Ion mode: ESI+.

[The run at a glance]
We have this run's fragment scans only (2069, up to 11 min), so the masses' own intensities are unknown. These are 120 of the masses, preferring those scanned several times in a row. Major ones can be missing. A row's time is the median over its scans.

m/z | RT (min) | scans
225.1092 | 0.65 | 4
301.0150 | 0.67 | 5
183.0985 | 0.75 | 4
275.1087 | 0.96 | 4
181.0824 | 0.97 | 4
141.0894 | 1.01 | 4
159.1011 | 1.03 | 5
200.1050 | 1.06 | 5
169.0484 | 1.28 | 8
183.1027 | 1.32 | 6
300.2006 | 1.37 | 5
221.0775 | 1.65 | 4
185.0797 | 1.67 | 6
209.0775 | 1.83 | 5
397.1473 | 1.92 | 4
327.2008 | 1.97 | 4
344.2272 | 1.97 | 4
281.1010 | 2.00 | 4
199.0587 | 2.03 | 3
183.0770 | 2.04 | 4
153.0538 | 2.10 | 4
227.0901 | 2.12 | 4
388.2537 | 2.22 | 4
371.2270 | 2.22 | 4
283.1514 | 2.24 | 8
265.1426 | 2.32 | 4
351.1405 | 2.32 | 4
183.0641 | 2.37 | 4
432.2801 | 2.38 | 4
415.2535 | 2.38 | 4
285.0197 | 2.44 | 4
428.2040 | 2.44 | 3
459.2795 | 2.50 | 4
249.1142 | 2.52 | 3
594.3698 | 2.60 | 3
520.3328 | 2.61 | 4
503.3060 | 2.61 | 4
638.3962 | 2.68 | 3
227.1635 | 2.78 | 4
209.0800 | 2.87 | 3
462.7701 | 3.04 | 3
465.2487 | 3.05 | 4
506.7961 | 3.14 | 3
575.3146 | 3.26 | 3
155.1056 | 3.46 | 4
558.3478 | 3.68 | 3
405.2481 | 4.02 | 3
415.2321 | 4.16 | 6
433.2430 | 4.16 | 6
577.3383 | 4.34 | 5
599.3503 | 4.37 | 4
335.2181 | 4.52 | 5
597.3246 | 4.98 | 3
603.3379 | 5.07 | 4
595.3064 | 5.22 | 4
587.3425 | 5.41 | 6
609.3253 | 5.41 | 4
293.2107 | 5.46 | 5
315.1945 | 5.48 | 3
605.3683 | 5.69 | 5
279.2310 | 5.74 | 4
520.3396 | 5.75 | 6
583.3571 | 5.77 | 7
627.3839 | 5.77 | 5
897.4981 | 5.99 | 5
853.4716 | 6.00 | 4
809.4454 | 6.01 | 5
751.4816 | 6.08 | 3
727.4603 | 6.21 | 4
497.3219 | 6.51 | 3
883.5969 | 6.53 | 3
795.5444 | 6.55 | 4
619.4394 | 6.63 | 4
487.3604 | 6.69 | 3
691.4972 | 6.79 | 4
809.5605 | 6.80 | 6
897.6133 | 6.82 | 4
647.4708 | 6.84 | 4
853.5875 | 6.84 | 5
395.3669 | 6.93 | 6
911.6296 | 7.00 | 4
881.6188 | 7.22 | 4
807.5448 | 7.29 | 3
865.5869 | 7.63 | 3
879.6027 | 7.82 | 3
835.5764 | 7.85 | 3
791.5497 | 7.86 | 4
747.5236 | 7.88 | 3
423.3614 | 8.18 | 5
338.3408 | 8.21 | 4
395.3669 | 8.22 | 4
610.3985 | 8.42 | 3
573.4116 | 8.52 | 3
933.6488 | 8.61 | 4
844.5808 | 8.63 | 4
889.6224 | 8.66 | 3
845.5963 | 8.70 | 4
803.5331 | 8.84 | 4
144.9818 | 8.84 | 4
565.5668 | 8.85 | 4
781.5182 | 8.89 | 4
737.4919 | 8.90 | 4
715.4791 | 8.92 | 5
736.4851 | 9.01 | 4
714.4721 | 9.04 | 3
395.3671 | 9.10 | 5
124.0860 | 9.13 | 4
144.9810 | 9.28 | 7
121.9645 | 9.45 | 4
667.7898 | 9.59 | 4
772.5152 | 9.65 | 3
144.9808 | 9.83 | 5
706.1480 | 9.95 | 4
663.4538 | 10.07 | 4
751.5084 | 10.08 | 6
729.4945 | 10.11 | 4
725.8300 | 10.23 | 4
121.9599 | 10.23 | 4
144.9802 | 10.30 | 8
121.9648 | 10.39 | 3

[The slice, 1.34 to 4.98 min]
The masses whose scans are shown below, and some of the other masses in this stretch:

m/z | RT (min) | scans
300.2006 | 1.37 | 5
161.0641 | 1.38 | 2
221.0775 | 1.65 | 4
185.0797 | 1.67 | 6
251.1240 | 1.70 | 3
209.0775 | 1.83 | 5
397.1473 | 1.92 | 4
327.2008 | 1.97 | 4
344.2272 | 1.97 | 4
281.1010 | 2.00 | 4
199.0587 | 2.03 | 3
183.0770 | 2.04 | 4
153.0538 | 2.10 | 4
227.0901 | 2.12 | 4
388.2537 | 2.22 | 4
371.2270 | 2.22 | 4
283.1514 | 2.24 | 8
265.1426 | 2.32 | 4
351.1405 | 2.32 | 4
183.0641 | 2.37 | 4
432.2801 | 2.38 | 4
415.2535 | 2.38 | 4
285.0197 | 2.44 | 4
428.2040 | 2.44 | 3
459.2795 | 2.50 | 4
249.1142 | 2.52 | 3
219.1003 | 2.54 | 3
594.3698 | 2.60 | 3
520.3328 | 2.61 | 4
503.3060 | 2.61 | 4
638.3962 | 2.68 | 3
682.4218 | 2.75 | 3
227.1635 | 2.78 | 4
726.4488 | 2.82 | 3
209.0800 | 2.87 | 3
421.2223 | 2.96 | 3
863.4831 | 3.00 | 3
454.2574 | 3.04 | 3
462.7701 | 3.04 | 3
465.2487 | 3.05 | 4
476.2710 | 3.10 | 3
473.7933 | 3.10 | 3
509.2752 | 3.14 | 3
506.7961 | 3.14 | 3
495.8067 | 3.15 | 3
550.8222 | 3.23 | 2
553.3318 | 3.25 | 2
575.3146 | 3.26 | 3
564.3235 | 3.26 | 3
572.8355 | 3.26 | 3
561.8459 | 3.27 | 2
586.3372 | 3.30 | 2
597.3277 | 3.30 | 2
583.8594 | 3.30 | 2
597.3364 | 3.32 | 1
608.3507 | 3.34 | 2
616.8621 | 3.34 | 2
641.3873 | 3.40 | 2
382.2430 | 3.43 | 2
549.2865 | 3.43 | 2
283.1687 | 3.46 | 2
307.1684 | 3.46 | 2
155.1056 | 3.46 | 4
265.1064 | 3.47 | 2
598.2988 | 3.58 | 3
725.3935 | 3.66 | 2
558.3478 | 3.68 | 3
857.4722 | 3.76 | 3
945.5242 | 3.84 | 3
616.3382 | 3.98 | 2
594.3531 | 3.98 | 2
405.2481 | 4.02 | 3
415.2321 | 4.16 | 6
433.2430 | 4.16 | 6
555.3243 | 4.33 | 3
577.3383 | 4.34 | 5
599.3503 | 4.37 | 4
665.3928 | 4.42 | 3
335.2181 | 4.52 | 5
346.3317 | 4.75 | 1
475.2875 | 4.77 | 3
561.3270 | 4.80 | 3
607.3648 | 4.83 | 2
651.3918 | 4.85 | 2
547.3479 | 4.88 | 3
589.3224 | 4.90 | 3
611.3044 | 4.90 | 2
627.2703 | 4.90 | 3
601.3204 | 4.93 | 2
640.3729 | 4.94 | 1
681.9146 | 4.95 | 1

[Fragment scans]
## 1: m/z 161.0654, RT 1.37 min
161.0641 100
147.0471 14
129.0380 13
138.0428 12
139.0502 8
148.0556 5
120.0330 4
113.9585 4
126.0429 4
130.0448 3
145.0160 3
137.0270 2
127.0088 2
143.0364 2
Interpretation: Mass differences fit CH4O to 129.0380. No confident formula. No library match.

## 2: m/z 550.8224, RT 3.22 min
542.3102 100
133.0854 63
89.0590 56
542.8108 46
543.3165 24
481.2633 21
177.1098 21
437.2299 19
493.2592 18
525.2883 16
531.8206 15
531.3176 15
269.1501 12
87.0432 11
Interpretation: Low-mass fragments fit 89.0590 C4H9O2+, 87.0432 C4H7O2+. Possible markers: 89.0590 (polyethylene glycol unit). No confident formula. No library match.

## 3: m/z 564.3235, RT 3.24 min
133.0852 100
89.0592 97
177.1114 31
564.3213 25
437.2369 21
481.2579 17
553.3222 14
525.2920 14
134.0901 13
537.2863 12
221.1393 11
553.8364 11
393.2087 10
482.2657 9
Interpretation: Low-mass fragments fit 89.0592 C4H9O2+. Possible markers: 89.0592 (polyethylene glycol unit). No confident formula. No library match.

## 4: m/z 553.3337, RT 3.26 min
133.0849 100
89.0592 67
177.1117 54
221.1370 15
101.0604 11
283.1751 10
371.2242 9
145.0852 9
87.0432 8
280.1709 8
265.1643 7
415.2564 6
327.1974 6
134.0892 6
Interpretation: Low-mass fragments fit 89.0592 C4H9O2+, 87.0432 C4H7O2+. Possible markers: 89.0592 (polyethylene glycol unit). No confident formula. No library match.

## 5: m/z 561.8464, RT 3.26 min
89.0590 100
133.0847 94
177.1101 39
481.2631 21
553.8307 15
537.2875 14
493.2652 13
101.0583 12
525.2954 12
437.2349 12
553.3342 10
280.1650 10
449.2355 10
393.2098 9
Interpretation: Low-mass fragments fit 89.0590 C4H9O2+. Possible markers: 89.0590 (polyethylene glycol unit). No confident formula. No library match.

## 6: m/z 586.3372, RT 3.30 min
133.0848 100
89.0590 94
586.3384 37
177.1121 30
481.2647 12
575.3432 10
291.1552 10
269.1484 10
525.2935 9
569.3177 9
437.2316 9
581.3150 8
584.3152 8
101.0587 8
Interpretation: Low-mass fragments fit 89.0590 C4H9O2+. Possible markers: 89.0590 (polyethylene glycol unit). No confident formula. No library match.

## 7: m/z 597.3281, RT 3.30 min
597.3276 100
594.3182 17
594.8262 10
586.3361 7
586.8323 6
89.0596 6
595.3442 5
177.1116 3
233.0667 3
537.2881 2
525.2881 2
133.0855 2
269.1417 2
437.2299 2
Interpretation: Low-mass fragments fit 133.0855 C6H13O3+, 89.0596 C4H9O2+. Possible markers: 89.0596 (polyethylene glycol unit). No confident formula. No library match.

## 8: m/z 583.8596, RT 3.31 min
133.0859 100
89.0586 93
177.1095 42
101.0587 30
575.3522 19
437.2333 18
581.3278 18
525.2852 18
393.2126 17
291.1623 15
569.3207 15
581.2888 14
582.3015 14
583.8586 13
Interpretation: Low-mass fragments fit 133.0859 C6H13O3+. Possible markers: 133.0859 (polyethylene glycol unit). No confident formula. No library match.

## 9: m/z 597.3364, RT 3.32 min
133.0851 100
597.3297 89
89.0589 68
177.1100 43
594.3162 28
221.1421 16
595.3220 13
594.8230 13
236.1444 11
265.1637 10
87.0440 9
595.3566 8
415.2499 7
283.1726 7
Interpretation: Low-mass fragments fit 89.0589 C4H9O2+, 87.0440 C4H7O2+. Possible markers: 89.0589 (polyethylene glycol unit). No confident formula. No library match.

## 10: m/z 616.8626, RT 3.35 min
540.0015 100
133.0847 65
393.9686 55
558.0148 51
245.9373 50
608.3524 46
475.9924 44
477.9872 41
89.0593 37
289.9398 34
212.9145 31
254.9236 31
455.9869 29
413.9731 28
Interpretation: Likely inorganic or metal-containing ion. This scan alone may not settle the call.

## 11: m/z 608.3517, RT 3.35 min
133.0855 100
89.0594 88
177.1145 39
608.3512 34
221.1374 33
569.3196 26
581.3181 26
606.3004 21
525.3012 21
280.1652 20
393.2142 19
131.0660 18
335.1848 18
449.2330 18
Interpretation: Low-mass fragments fit 133.0855 C6H13O3+, 89.0594 C4H9O2+. Possible markers: 133.0855 (polyethylene glycol unit), 89.0594 (polyethylene glycol unit). No confident formula. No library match.

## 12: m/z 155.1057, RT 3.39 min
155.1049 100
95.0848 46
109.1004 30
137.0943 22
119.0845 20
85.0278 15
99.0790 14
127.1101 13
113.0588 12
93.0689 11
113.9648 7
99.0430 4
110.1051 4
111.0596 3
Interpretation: Mass differences fit H2O to 137.0943, 2 H2O to 119.0845, CH2O2 to 109.1004, C2H4O2 to 95.0848. Low-mass fragments fit 109.1004 C8H13+, 95.0848 C7H11+, 85.0278 C4H5O2+. No confident formula. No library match.

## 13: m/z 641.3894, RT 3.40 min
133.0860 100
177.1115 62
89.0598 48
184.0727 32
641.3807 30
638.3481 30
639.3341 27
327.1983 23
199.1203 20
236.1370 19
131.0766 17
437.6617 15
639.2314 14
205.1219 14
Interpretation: Low-mass fragments fit 133.0860 C6H13O3+, 89.0598 C4H9O2+. Possible markers: 133.0860 (polyethylene glycol unit), 89.0598 (polyethylene glycol unit). No confident formula. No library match.

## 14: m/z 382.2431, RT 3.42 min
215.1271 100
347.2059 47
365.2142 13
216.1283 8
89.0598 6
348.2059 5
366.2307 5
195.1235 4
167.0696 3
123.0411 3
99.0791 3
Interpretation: Likely formula C17H32O8 ([M+NH4]+, ion C17H36NO8+). Some main peaks are unassigned, so the spectrum may be mixed.

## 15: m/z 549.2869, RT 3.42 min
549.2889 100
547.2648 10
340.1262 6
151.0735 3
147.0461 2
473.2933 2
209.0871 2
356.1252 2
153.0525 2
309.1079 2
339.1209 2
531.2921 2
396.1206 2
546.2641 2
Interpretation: Ion formula probably C24H46NaO12+. Another ion of the same compound would help confirm this.

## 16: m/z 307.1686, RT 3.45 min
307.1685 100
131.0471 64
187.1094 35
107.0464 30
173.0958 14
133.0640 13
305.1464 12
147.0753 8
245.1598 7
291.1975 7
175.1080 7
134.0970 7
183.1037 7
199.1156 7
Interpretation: Ion formula C21H23O2+; adduct and structure open. May be an in-source fragment. Some main peaks are unassigned, so the spectrum may be mixed.

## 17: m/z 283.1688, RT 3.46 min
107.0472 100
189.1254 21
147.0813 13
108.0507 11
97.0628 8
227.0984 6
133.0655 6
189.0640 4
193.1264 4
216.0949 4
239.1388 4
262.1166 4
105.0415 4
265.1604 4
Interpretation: Likely formula C19H22O2 ([M+H]+, ion C19H23O2+). Some main peaks are unassigned, so the spectrum may be mixed.

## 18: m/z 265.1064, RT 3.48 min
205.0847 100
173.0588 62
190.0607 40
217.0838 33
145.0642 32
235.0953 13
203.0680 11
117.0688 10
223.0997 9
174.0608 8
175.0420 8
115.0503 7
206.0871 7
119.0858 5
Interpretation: Ion formula C14H17O5+; adduct and structure open. This scan alone may not settle the call.
Peaks: 235.0953 C13H15O4+ (CH2O lost); 205.0847 C12H13O3+ (C2H4O2 lost); 173.0588 C11H9O2+ (C3H8O3 lost); 145.0642 C10H9O+ (C4H8O4 lost); 119.0858 C9H11+ (C5H6O5 lost); 117.0688 C9H9+ (C5H8O5 lost)

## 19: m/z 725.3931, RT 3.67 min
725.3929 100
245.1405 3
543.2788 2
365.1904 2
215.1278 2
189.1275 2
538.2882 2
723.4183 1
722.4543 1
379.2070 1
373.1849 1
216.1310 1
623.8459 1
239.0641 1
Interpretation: Formula only (level 4): C40H49FN8O4, [M+H]+.
Peaks: 725.3929 C40H50FN8O4+ (precursor); 245.1405 C10H18FN4O2+; 216.1310 C15H17F+•

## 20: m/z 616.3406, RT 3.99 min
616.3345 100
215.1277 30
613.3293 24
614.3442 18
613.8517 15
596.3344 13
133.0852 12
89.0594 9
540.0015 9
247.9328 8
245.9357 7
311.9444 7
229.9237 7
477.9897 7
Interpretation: Mass differences fit HF to 596.3344. Low-mass fragments fit 89.0594 C4H9O2+. Possible markers: 89.0594 (polyethylene glycol unit). No confident formula. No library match.

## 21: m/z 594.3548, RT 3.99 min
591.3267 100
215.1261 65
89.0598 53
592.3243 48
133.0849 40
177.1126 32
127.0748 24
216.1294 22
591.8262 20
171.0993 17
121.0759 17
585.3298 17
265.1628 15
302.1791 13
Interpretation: Low-mass fragments fit 121.0759 C7H9N2+, 89.0598 C4H9O2+. Possible markers: 89.0598 (polyethylene glycol unit). No confident formula. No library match.

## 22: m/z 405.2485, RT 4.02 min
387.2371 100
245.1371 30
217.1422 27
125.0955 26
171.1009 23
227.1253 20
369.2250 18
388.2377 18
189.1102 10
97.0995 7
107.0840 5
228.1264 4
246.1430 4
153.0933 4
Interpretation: Ion formula probably C20H37O8+.
Peaks: 387.2371 C20H35O7+ (H2O lost); 369.2250 C20H33O6+ (2 H2O lost); 245.1371 C12H21O5+ (C8H16O3 lost); 217.1422 C11H21O4+ (C9H16O4 lost); 171.1009 C9H15O3+; 125.0955 C8H13O+

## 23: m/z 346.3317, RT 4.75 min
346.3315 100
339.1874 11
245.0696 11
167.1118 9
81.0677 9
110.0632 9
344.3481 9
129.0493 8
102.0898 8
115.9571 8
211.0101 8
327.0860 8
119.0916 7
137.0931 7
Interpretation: Ion formula probably C20H44NO3+.

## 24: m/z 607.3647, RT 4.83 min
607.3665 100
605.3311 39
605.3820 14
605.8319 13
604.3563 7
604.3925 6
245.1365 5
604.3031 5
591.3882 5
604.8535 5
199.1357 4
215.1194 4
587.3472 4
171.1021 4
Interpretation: Ion formula probably C28H56NaO12+. Another ion of the same compound would help confirm this.

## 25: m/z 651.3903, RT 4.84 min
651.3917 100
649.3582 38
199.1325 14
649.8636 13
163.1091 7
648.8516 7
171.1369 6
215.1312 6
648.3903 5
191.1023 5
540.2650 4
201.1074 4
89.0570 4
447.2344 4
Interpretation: Ion formula probably C36H59O8S+. This scan alone may not settle the call.

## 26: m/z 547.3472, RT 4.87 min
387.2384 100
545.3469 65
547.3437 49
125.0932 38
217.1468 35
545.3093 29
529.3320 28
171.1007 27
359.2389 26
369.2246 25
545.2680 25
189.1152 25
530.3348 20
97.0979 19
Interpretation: Ion formula C28H51O10+; adduct and structure open. This scan alone may not settle the call. Some main peaks are unassigned, so the spectrum may be mixed.

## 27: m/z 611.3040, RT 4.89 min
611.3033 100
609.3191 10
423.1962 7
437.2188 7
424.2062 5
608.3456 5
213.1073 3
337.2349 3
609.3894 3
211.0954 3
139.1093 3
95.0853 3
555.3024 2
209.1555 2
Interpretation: Ion formula C29H48NaO12+; adduct and structure open. This scan alone may not settle the call.

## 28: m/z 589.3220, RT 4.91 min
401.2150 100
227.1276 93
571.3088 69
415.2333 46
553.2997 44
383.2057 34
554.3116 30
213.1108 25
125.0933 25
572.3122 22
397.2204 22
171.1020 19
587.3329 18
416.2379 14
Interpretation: Ion formula probably C29H49O12+.
Peaks: 571.3088 C29H47O11+ (H2O lost); 553.2997 C29H45O10+ (2 H2O lost); 415.2333 C21H35O8+ (C8H14O4 lost); 401.2150 C20H33O8+ (C9H16O4 lost); 397.2204 C21H33O7+ (C8H16O5 lost); 383.2057 C20H31O7+; 227.1276 C12H19O4+; 213.1108 C11H17O4+; 171.1020 C9H15O3+

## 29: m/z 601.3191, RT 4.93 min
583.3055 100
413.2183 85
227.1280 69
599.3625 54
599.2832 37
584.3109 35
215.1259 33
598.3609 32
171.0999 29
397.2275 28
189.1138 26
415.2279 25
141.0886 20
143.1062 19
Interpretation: Ion formula probably C30H49O12+. This scan alone may not settle the call.

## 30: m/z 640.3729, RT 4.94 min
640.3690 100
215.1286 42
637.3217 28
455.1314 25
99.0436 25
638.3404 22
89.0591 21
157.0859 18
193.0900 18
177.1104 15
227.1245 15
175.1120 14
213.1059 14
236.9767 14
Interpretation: Low-mass fragments fit 157.0859 C8H13O3+, 89.0591 C4H9O2+. Possible markers: 89.0591 (polyethylene glycol unit). No confident formula. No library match.

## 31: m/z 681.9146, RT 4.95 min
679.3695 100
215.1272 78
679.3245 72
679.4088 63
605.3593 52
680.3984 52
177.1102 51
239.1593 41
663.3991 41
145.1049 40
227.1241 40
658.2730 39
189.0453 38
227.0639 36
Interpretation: No confident formula. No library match.

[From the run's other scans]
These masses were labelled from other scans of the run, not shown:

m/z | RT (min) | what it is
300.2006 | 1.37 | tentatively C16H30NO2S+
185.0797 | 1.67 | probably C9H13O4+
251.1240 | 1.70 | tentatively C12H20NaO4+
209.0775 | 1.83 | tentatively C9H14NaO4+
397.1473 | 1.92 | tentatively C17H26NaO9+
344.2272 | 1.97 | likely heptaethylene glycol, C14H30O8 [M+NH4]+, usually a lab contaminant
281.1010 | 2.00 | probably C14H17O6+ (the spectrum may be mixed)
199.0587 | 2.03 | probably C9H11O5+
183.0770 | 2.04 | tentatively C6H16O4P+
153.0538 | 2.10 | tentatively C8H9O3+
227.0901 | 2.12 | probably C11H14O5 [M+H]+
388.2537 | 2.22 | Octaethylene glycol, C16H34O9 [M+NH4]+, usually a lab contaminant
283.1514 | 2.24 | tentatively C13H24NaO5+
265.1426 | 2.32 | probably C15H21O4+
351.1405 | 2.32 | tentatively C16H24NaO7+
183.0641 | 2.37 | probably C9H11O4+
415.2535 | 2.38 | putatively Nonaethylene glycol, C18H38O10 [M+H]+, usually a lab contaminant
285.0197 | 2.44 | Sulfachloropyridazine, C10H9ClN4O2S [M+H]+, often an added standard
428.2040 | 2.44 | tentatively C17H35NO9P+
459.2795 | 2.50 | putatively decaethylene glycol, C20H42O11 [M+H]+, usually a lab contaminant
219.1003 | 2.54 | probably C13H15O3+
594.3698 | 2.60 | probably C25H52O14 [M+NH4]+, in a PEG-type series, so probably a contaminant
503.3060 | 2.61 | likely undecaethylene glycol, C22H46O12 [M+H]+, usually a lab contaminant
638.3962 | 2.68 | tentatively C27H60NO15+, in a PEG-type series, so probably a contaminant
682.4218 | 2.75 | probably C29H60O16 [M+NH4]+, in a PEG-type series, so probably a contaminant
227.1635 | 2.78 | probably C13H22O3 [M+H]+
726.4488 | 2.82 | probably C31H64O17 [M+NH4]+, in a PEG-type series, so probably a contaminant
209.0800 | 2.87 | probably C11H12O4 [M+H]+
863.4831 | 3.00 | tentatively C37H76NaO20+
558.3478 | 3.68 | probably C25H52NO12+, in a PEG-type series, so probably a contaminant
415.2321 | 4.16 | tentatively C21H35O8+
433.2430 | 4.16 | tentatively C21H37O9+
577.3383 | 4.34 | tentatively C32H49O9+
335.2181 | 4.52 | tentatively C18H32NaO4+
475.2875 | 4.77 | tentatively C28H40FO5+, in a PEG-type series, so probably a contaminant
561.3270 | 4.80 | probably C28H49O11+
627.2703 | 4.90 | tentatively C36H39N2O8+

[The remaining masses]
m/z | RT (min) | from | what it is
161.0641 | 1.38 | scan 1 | unknown
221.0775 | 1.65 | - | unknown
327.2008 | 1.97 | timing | probably [M+H]+ of the molecule that gives 344.2272 (likely heptaethylene glycol), usually a lab contaminant
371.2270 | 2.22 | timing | probably [M+H]+ of the molecule that gives 388.2537 (Octaethylene glycol), usually a lab contaminant
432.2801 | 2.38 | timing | probably [M+NH4]+ of the molecule that gives 415.2535 (putatively Nonaethylene glycol), usually a lab contaminant
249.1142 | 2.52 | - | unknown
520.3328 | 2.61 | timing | probably [M+NH4]+ of the molecule that gives 503.3060 (likely undecaethylene glycol), usually a lab contaminant
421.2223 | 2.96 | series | likely a PEG-type polymer or detergent, one of a series with steps of C2H4O
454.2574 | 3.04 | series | likely a PEG-type polymer or detergent, one of a series with steps of C2H4O
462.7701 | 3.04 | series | likely a PEG-type polymer or detergent, one of a series with steps of C2H4O
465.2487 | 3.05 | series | likely a PEG-type polymer or detergent, one of a series with steps of C2H4O
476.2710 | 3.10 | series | likely a PEG-type polymer or detergent, one of a series with steps of C2H4O
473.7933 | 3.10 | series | likely a PEG-type polymer or detergent, one of a series with steps of C2H4O
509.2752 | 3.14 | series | likely a PEG-type polymer or detergent, one of a series with steps of C2H4O
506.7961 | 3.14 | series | likely a PEG-type polymer or detergent, one of a series with steps of C2H4O
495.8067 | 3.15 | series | likely a PEG-type polymer or detergent, one of a series with steps of C2H4O
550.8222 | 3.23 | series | likely a PEG-type polymer or detergent, one of a series with steps of C2H4O
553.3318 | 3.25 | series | likely a PEG-type polymer or detergent, one of a series with steps of C2H4O
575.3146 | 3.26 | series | likely a PEG-type polymer or detergent, one of a series with steps of C2H4O
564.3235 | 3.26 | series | likely a PEG-type polymer or detergent, one of a series with steps of C2H4O
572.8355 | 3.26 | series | likely a PEG-type polymer or detergent, one of a series with steps of C2H4O
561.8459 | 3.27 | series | likely a PEG-type polymer or detergent, one of a series with steps of C2H4O
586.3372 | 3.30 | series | likely a PEG-type polymer or detergent, one of a series with steps of C2H4O
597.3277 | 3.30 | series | likely a PEG-type polymer or detergent, one of a series with steps of C2H4O
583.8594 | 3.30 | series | likely a PEG-type polymer or detergent, one of a series with steps of C2H4O
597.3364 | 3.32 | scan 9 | unknown
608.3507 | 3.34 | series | likely a PEG-type polymer or detergent, one of a series with steps of C2H4O
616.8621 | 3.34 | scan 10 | probably an inorganic or metal-containing ion, in a PEG-type series, so probably a contaminant
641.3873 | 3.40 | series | likely a PEG-type polymer or detergent, one of a series with steps of C2H4O
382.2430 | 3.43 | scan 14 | probably C17H32O8 [M+NH4]+ (the spectrum may be mixed), in a PEG-type series, so probably a contaminant
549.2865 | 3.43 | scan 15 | tentatively C24H46NaO12+
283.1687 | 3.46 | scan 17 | probably C19H22O2 [M+H]+ (the spectrum may be mixed)
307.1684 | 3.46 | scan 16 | probably C21H23O2+ (the spectrum may be mixed)
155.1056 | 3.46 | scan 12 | unknown
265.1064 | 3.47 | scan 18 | probably C14H17O5+
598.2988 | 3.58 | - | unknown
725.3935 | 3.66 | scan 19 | probably C40H49FN8O4 [M+H]+
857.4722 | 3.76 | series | likely a PEG-type polymer or detergent, one of a series with steps of C2H4O
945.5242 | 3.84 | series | likely a PEG-type polymer or detergent, one of a series with steps of C2H4O
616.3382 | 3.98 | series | likely a PEG-type polymer or detergent, one of a series with steps of C2H4O
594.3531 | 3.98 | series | likely a PEG-type polymer or detergent, one of a series with steps of C2H4O
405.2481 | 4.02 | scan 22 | tentatively C20H37O8+
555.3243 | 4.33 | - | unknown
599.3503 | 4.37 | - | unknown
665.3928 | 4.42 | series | likely a PEG-type polymer or detergent, one of a series with steps of C2H4O
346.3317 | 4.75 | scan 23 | tentatively C20H44NO3+
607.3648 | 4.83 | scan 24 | tentatively C28H56NaO12+, in a PEG-type series, so probably a contaminant
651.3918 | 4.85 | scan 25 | tentatively C36H59O8S+, in a PEG-type series, so probably a contaminant
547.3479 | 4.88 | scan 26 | probably C28H51O10+ (the spectrum may be mixed)
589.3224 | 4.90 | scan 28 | tentatively C29H49O12+
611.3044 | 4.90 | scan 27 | probably C29H48NaO12+
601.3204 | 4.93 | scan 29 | tentatively C30H49O12+
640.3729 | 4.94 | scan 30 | unknown
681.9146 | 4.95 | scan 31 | unknown

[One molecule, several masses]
- At 1.97 min, 2 masses probably come from one molecule, likely heptaethylene glycol (C14H30O8), usually a lab contaminant: 344.2272 [M+NH4]+ and 327.2008 [M+H]+.
- At 2.22 min, 2 masses probably come from one molecule, Octaethylene glycol (C16H34O9), usually a lab contaminant: 388.2537 [M+NH4]+ and 371.2270 [M+H]+.
- At 2.38 min, 2 masses probably come from one molecule, putatively Nonaethylene glycol (C18H38O10), usually a lab contaminant: 415.2535 [M+H]+ and 432.2801 [M+NH4]+.
- At 2.61 min, 2 masses probably come from one molecule, likely undecaethylene glycol (C22H46O12), usually a lab contaminant: 503.3060 [M+H]+ and 520.3328 [M+NH4]+.